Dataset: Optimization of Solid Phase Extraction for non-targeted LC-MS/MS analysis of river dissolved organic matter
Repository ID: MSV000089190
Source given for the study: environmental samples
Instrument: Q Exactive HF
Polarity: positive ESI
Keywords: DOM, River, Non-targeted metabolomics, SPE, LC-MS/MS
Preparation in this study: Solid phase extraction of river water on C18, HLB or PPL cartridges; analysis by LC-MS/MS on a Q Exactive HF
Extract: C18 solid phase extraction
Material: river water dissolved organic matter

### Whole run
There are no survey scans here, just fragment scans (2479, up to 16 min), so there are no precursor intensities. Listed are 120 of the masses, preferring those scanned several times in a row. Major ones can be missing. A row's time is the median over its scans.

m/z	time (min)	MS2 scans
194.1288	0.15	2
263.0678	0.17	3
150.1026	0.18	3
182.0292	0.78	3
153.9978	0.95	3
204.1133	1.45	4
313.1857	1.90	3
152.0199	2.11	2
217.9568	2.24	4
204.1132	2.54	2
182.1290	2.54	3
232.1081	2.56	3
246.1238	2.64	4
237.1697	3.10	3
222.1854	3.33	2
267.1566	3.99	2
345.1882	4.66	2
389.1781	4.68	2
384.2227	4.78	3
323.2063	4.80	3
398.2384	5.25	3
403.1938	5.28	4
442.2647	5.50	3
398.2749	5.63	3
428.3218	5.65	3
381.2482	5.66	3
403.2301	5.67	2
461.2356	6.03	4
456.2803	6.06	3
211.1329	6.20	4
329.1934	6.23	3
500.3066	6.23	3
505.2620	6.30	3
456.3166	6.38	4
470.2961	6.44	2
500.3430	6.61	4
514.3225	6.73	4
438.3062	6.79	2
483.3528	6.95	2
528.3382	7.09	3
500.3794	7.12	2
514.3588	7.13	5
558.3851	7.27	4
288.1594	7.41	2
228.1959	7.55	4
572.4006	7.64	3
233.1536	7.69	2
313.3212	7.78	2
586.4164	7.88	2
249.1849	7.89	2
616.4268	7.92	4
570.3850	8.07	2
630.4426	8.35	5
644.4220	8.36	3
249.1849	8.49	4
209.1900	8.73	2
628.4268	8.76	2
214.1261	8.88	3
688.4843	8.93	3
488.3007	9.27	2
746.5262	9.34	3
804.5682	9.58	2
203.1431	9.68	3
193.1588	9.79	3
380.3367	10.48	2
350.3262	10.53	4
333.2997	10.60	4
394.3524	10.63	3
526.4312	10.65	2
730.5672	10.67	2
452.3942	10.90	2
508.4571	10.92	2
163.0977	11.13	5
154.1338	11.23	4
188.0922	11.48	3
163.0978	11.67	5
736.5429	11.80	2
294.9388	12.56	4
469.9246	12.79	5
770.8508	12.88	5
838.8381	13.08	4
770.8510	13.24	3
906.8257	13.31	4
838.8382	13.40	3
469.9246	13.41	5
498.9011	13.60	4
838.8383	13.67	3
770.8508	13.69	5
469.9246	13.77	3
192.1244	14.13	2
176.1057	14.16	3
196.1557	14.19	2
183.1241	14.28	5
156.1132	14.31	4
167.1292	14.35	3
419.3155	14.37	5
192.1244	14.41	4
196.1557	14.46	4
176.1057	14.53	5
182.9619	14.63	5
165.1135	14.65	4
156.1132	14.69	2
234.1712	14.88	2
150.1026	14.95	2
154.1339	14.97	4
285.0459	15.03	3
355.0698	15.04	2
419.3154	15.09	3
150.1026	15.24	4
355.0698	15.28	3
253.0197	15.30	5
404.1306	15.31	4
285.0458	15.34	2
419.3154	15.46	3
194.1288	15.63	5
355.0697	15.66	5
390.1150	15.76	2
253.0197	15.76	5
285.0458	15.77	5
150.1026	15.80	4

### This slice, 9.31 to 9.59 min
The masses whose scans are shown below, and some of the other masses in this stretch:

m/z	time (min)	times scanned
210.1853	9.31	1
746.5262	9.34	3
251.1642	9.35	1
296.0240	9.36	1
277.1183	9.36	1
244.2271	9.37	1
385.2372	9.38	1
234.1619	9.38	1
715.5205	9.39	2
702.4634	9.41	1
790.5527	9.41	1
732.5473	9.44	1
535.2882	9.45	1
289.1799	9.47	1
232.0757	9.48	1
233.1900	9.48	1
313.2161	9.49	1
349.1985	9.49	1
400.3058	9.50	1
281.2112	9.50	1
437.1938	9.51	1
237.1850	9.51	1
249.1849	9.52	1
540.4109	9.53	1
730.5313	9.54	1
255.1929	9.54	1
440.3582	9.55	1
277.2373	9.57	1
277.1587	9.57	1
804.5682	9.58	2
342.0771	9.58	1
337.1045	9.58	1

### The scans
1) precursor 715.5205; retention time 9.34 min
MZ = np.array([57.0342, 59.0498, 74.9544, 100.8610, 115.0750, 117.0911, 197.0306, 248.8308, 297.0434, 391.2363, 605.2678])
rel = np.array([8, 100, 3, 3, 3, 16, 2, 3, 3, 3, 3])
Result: Likely PPG (12), CC(O)COC(C)COC(C)COC(C)COC(C)COC(C)COC(C)COC(C)COC(C)COC(C)COC(C)COC(C)CO (C36H74O13, [M+H]+). Class: Organooxygen compounds.
Structure candidates for C36H74O13 [M+H]+, most likely first: 88% PPG (12), CC(O)COC(C)COC(C)COC(C)COC(C)COC(C)COC(C)COC(C)COC(C)COC(C)COC(C)COC(C)CO; 12% something else
Peak assignments: m/z 57.0342 C3H5O+; m/z 59.0498 C3H7O+; m/z 117.0911 C6H13O2+

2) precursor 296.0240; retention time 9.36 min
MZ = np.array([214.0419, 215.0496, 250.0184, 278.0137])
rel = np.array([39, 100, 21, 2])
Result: Likely Diclofenac, O=C(O)Cc1ccccc1Nc1c(Cl)cccc1Cl (C14H11Cl2NO2, [M+H]+). Class: Benzene and substituted derivatives.
Structure candidates for C14H11Cl2NO2 [M+H]+, most likely first: 80% Diclofenac, O=C(O)Cc1ccccc1Nc1c(Cl)cccc1Cl; 5% 2-[3-amino-2-(2,6-dichlorophenyl)phenyl]acetic acid, Nc1cccc(CC(=O)O)c1-c1c(Cl)cccc1Cl; 15% something else
Peak assignments: m/z 214.0419 C13H9ClN+ loss of CH3ClO2; m/z 215.0496 C13H10ClN+•; m/z 250.0184 C13H10Cl2N+ loss of CH2O2

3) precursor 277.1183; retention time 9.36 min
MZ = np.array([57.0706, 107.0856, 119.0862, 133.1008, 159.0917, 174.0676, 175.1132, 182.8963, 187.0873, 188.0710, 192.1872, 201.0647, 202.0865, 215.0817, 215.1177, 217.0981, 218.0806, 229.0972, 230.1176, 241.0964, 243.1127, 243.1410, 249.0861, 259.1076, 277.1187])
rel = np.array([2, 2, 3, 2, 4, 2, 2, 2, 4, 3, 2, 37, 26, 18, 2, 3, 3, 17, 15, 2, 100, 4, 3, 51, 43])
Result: Likely formula C14H16N2O4 ([M+H]+, ion C14H17N2O4+).

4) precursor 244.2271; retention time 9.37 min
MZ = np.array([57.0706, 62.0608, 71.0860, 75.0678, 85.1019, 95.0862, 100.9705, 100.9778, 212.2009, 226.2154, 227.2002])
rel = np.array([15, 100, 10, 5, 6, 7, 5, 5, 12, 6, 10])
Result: [M+H]+ of C14H29NO2: N-lauroylethanolamine, CCCCCCCCCCCC(=O)NCCO, or an isomer much like it. Class: Organonitrogen compounds.
Peak assignments: m/z 57.0706 C4H9+; m/z 62.0608 C2H8NO+; m/z 71.0860 C5H11+; m/z 85.1019 C6H13+; m/z 95.0862 C7H11+; m/z 212.2009 C13H26NO+ loss of CH4O; m/z 227.2002 C14H27O2+ loss of NH3

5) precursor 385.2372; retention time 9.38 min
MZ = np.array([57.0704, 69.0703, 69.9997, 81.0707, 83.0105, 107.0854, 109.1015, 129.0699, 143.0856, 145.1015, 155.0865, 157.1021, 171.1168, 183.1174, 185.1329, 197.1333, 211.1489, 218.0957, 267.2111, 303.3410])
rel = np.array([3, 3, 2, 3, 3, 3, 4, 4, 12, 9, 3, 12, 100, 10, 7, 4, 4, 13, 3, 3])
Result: Likely formula C24H32O4 ([M+H]+, ion C24H33O4+). Class: Prenol lipids.
Structure candidates, most likely first: 9% Abiesadine i, CC(C)(O)c1ccc2c(c1)CCC1C(C)(COC(=O)CCC(=O)O)CCCC21C as [M+H-H2O]+; 3% C=C(C)c1ccc2c(c1)CCC1C(C)(COC(=O)CCC(=O)O)CCCC21C as [M+H]+ (in silico); 88% something else
Peak assignments: m/z 129.0699 C10H9+; m/z 143.0856 C11H11+; m/z 145.1015 C11H13+; m/z 157.1021 C12H13+; m/z 171.1168 C13H15+; m/z 183.1174 C14H15+; m/z 185.1329 C14H17+

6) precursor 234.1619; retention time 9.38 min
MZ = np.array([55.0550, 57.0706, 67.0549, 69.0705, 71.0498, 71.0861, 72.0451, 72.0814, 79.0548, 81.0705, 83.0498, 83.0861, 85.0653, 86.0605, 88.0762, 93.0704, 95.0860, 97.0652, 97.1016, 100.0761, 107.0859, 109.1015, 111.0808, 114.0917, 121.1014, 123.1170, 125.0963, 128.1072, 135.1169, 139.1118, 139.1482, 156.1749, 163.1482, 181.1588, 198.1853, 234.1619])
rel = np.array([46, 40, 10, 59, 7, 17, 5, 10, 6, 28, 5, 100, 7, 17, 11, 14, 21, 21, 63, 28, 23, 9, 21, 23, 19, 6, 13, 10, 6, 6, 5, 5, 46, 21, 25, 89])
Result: Ion formula probably C12H25ClNO+.
Structure candidates for C12H24ClNO [M+H]+, most likely first: 37% 12-chlorododecanamide, NC(=O)CCCCCCCCCCCCl; 63% something else
Peak assignments: m/z 55.0550 C4H7+; m/z 57.0706 C4H9+; m/z 67.0549 C5H7+; m/z 69.0705 C5H9+; m/z 71.0498 C4H7O+; m/z 71.0861 C5H11+; m/z 72.0451 C3H6NO+; m/z 72.0814 C4H10N+; m/z 79.0548 C6H7+; m/z 81.0705 C6H9+; m/z 83.0498 C5H7O+; m/z 83.0861 C6H11+; m/z 85.0653 C5H9O+; m/z 86.0605 C4H8NO+; m/z 88.0762 C4H10NO+; m/z 93.0704 C7H9+; m/z 95.0860 C7H11+; m/z 97.0652 C6H9O+; m/z 97.1016 C7H13+; m/z 100.0761 C5H10NO+; m/z 107.0859 C8H11+; m/z 109.1015 C8H13+; m/z 111.0808 C7H11O+; m/z 114.0917 C6H12NO+; m/z 121.1014 C9H13+; m/z 123.1170 C9H15+; m/z 125.0963 C8H13O+; m/z 128.1072 C7H14NO+; m/z 139.1482 C10H19+ loss of C2H6ClNO; m/z 156.1749 C10H22N+ loss of C2H3ClO; m/z 198.1853 C12H24NO+ loss of HCl; m/z 234.1619 C12H25ClNO+ precursor

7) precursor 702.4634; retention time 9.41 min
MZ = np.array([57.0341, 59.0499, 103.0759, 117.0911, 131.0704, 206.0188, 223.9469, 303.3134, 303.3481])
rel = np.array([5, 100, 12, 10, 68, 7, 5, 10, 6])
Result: Likely formula C33H64O14 ([M+NH4]+, ion C33H68NO14+). Class: Carboxylic acids and derivatives.
Peak assignments: m/z 57.0341 C3H5O+; m/z 59.0499 C3H7O+; m/z 103.0759 C5H11O2+; m/z 117.0911 C6H13O2+; m/z 131.0704 C6H11O3+

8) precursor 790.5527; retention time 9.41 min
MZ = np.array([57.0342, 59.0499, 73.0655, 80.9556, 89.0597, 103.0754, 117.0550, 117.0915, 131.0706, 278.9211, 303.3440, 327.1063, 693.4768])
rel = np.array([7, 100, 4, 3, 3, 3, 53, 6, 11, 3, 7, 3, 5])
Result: Low-mass fragments fit 131.0706 C6H11O3+, 117.0915 C6H13O2+, 117.0550 C5H9O3+.

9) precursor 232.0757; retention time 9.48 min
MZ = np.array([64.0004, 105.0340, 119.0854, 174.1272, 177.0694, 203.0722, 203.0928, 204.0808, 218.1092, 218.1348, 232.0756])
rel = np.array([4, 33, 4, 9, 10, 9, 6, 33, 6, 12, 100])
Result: Tentatively 2-Cyano-3,3-diphenylacrylic acid, N#CC(C(=O)O)=C(c1ccccc1)c1ccccc1 (C16H11NO2, [M+H-H2O]+). This spectrum alone may not be enough to confirm it.
Structure candidates for C16H11NO2 [M+H-H2O]+, most likely first: 55% 2-Cyano-3,3-diphenylacrylic acid, N#CC(C(=O)O)=C(c1ccccc1)c1ccccc1; 45% something else
Peak assignments: m/z 105.0340 C7H5O+; m/z 177.0694 C14H9+ loss of C2HNO; m/z 204.0808 C15H10N+ loss of CO; m/z 232.0756 C16H10NO+ precursor

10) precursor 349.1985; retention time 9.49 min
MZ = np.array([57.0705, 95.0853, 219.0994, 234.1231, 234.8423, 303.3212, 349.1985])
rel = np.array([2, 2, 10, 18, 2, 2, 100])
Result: Ion formula C18H30NaO5+; adduct and structure open. Another ion of the same compound would help confirm this.
Peak assignments: m/z 57.0705 C4H9+; m/z 95.0853 C7H11+; m/z 219.0994 C11H16NaO3+; m/z 349.1985 C18H30NaO5+ precursor

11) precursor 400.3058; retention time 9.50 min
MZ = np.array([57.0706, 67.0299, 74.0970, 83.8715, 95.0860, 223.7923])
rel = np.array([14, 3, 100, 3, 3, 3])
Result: Ion formula C22H42NO5+; adduct and structure open.
Peak assignments: m/z 57.0706 C4H9+; m/z 74.0970 C4H12N+

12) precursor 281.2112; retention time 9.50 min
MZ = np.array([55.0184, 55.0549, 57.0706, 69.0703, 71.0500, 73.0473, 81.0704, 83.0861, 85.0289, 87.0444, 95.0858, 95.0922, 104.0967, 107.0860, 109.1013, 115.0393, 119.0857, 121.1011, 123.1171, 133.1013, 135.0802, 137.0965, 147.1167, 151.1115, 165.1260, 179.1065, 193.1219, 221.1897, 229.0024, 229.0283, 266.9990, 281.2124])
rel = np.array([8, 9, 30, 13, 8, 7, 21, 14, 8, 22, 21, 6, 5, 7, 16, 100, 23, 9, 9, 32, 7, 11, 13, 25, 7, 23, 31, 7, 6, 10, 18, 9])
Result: Ion formula C17H29O3+; adduct and structure open.
Peak assignments: m/z 55.0184 C3H3O+; m/z 55.0549 C4H7+; m/z 57.0706 C4H9+; m/z 69.0703 C5H9+; m/z 71.0500 C4H7O+; m/z 81.0704 C6H9+; m/z 83.0861 C6H11+; m/z 85.0289 C4H5O2+; m/z 87.0444 C4H7O2+; m/z 95.0858 C7H11+; m/z 107.0860 C8H11+; m/z 109.1013 C8H13+; m/z 115.0393 C5H7O3+; m/z 119.0857 C9H11+; m/z 121.1011 C9H13+; m/z 123.1171 C9H15+; m/z 133.1013 C10H13+; m/z 135.0802 C9H11O+; m/z 137.0965 C9H13O+; m/z 147.1167 C11H15+; m/z 151.1115 C10H15O+; m/z 179.1065 C11H15O2+; m/z 193.1219 C12H17O2+ loss of C5H12O; m/z 221.1897 C15H25O+ loss of C2H4O2; m/z 281.2124 C17H29O3+ precursor

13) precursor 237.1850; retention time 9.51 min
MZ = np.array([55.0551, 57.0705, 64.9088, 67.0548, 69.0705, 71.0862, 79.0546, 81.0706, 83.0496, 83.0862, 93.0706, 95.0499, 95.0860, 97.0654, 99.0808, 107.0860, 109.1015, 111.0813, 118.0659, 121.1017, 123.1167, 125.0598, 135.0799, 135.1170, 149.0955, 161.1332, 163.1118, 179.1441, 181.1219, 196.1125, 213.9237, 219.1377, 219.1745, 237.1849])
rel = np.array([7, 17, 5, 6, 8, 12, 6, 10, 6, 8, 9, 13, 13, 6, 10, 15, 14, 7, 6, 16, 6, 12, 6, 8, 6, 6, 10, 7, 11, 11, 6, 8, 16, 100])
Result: Likely formula C15H24O2 ([M+H]+, ion C15H25O2+).
Structure candidates for C15H24O2 [M+H]+, most likely first: 17% 3,5-Di-tert-butyl-4-hydroxybenzyl alcohol, CC(C)(C)c1cc(CO)cc(C(C)(C)C)c1O; 12% farnesoic acid, CC(C)=CCCC(C)=CCCC(C)=CC(=O)O; 4% CC(C)=CCCC(C)C12C=CC(C)(CC1)OO2; 67% something else
Peak assignments: m/z 55.0551 C4H7+; m/z 57.0705 C4H9+; m/z 67.0548 C5H7+; m/z 69.0705 C5H9+; m/z 71.0862 C5H11+; m/z 79.0546 C6H7+; m/z 81.0706 C6H9+; m/z 83.0496 C5H7O+; m/z 83.0862 C6H11+; m/z 93.0706 C7H9+; m/z 95.0499 C6H7O+; m/z 95.0860 C7H11+; m/z 97.0654 C6H9O+; m/z 99.0808 C6H11O+; m/z 107.0860 C8H11+; m/z 109.1015 C8H13+; m/z 111.0813 C7H11O+; m/z 121.1017 C9H13+; m/z 123.1167 C9H15+; m/z 125.0598 C7H9O2+; m/z 135.0799 C9H11O+; m/z 135.1170 C10H15+; m/z 149.0955 C10H13O+ loss of C5H12O; m/z 161.1332 C12H17+ loss of C3H8O2; m/z 163.1118 C11H15O+ loss of C4H10O; m/z 179.1441 C12H19O+ loss of C3H6O; m/z 181.1219 C11H17O2+ loss of C4H8; m/z 219.1745 C15H23O+ loss of H2O; m/z 237.1849 C15H25O2+ precursor

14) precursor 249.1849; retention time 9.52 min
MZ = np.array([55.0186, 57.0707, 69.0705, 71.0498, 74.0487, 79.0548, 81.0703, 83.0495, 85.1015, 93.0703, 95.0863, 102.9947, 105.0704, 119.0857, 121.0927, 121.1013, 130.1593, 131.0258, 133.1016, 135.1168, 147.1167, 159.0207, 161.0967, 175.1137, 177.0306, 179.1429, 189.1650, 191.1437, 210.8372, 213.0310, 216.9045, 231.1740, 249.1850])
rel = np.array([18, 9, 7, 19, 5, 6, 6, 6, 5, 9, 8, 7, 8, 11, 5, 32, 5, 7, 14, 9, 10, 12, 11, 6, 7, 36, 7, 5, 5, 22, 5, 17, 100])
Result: Ion formula C16H25O2+; adduct and structure open.
Peak assignments: m/z 55.0186 C3H3O+; m/z 57.0707 C4H9+; m/z 69.0705 C5H9+; m/z 71.0498 C4H7O+; m/z 79.0548 C6H7+; m/z 81.0703 C6H9+; m/z 83.0495 C5H7O+; m/z 85.1015 C6H13+; m/z 93.0703 C7H9+; m/z 95.0863 C7H11+; m/z 105.0704 C8H9+; m/z 119.0857 C9H11+; m/z 121.1013 C9H13+; m/z 133.1016 C10H13+; m/z 135.1168 C10H15+; m/z 147.1167 C11H15+; m/z 161.0967 C11H13O+ loss of C5H12O; m/z 179.1429 C12H19O+ loss of C4H6O; m/z 189.1650 C14H21+ loss of C2H4O2; m/z 191.1437 C13H19O+ loss of C3H6O; m/z 231.1740 C16H23O+ loss of H2O; m/z 249.1850 C16H25O2+ precursor

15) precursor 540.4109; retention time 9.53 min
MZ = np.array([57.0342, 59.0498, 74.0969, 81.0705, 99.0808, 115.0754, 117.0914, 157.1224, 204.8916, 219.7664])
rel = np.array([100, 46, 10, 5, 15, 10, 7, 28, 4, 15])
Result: Likely formula C27H54O9 ([M+NH4]+, ion C27H58NO9+). Class: Organooxygen compounds.
Structure candidates for C27H54O9 [M+NH4]+, most likely first: 19% C=CCOCC(C)OCC(C)OCC(C)OCC(C)OCC(C)OCC(C)OCC(C)OCC(C)O (in silico); 3% C=CCOC(C)COC(C)COC(C)COC(C)COC(C)COC(C)COC(C)COC(C)CO (in silico); 78% something else
Peak assignments: m/z 57.0342 C3H5O+; m/z 59.0498 C3H7O+; m/z 81.0705 C6H9+; m/z 99.0808 C6H11O+; m/z 115.0754 C6H11O2+; m/z 117.0914 C6H13O2+; m/z 157.1224 C9H17O2+

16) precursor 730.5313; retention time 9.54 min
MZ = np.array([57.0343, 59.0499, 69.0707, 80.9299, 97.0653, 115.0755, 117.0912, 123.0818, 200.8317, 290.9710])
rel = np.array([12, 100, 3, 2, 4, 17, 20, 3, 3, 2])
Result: Ion formula probably C36H76NO13+.
Structure candidates for C36H72O13 [M+NH4]+, most likely first: 12% CC(O)COC(C)COC(C)COC(C)COC(C)COC(C)COC(C)COC(C)COC(C)COC(C)COC(C)COCC1CO1 (in silico); 88% something else
Peak assignments: m/z 57.0343 C3H5O+; m/z 59.0499 C3H7O+; m/z 115.0755 C6H11O2+; m/z 117.0912 C6H13O2+

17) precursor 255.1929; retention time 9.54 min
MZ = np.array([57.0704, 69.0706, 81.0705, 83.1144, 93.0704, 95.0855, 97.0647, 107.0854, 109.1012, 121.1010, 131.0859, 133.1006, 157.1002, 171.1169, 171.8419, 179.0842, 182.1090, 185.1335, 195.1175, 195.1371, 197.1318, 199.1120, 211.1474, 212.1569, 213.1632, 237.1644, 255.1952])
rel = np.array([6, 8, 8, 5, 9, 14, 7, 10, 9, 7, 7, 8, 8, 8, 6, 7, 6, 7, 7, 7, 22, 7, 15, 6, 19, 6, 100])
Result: Low-mass fragments fit 57.0704 C4H9+.

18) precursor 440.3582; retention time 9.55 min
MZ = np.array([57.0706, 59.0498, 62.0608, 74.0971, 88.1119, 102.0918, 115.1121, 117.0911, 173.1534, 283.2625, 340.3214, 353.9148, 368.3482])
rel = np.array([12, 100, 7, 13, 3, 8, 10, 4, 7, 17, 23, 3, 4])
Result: Ion formula C22H50NO7+; adduct and structure open. Class: Organooxygen compounds. This scan alone may not settle the call.
Peak assignments: m/z 57.0706 C4H9+; m/z 59.0498 C3H7O+; m/z 115.1121 C7H15O+; m/z 117.0911 C6H13O2+; m/z 173.1534 C10H21O2+; m/z 340.3214 C21H42NO2+

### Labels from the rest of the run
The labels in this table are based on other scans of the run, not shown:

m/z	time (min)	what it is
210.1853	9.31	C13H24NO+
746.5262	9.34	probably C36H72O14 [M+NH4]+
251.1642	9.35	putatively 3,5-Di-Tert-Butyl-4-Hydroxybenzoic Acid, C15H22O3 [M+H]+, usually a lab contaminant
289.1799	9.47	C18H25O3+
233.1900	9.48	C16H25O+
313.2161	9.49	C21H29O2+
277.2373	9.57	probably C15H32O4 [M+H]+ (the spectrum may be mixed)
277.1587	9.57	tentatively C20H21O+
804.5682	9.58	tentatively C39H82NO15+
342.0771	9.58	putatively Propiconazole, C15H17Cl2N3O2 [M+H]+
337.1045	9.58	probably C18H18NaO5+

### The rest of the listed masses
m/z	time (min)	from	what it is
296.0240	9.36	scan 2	likely Diclofenac, C14H11Cl2NO2 [M+H]+
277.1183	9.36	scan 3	probably C14H16N2O4 [M+H]+
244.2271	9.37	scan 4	N-lauroylethanolamine or an isomer, C14H29NO2 [M+H]+
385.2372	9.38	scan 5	probably C24H32O4 [M+H]+
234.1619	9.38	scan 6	tentatively C12H25ClNO+
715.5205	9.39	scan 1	likely PPG (12), C36H74O13 [M+H]+, usually a lab contaminant
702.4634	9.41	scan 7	probably C33H64O14 [M+NH4]+
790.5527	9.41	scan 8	unknown
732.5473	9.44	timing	probably [M+NH4]+ of the molecule that gives 715.5205 (likely PPG (12)), usually a lab contaminant
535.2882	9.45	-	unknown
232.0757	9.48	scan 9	tentatively 2-Cyano-3,3-diphenylacrylic acid, C16H11NO2 [M+H-H2O]+
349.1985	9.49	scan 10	probably C18H30NaO5+
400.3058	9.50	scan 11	C22H42NO5+
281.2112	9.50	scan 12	C17H29O3+
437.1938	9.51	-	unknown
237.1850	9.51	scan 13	probably C15H24O2 [M+H]+
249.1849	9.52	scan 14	C16H25O2+
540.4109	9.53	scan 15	probably C27H54O9 [M+NH4]+
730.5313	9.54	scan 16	tentatively C36H76NO13+
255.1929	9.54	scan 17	unknown
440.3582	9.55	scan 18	probably C22H50NO7+, in a PEG-type series, so probably a contaminant

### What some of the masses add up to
- At 9.39 min, 2 masses probably come from one molecule, likely PPG (12) (C36H74O13), usually a lab contaminant: 715.5205 [M+H]+ and 732.5473 [M+NH4]+.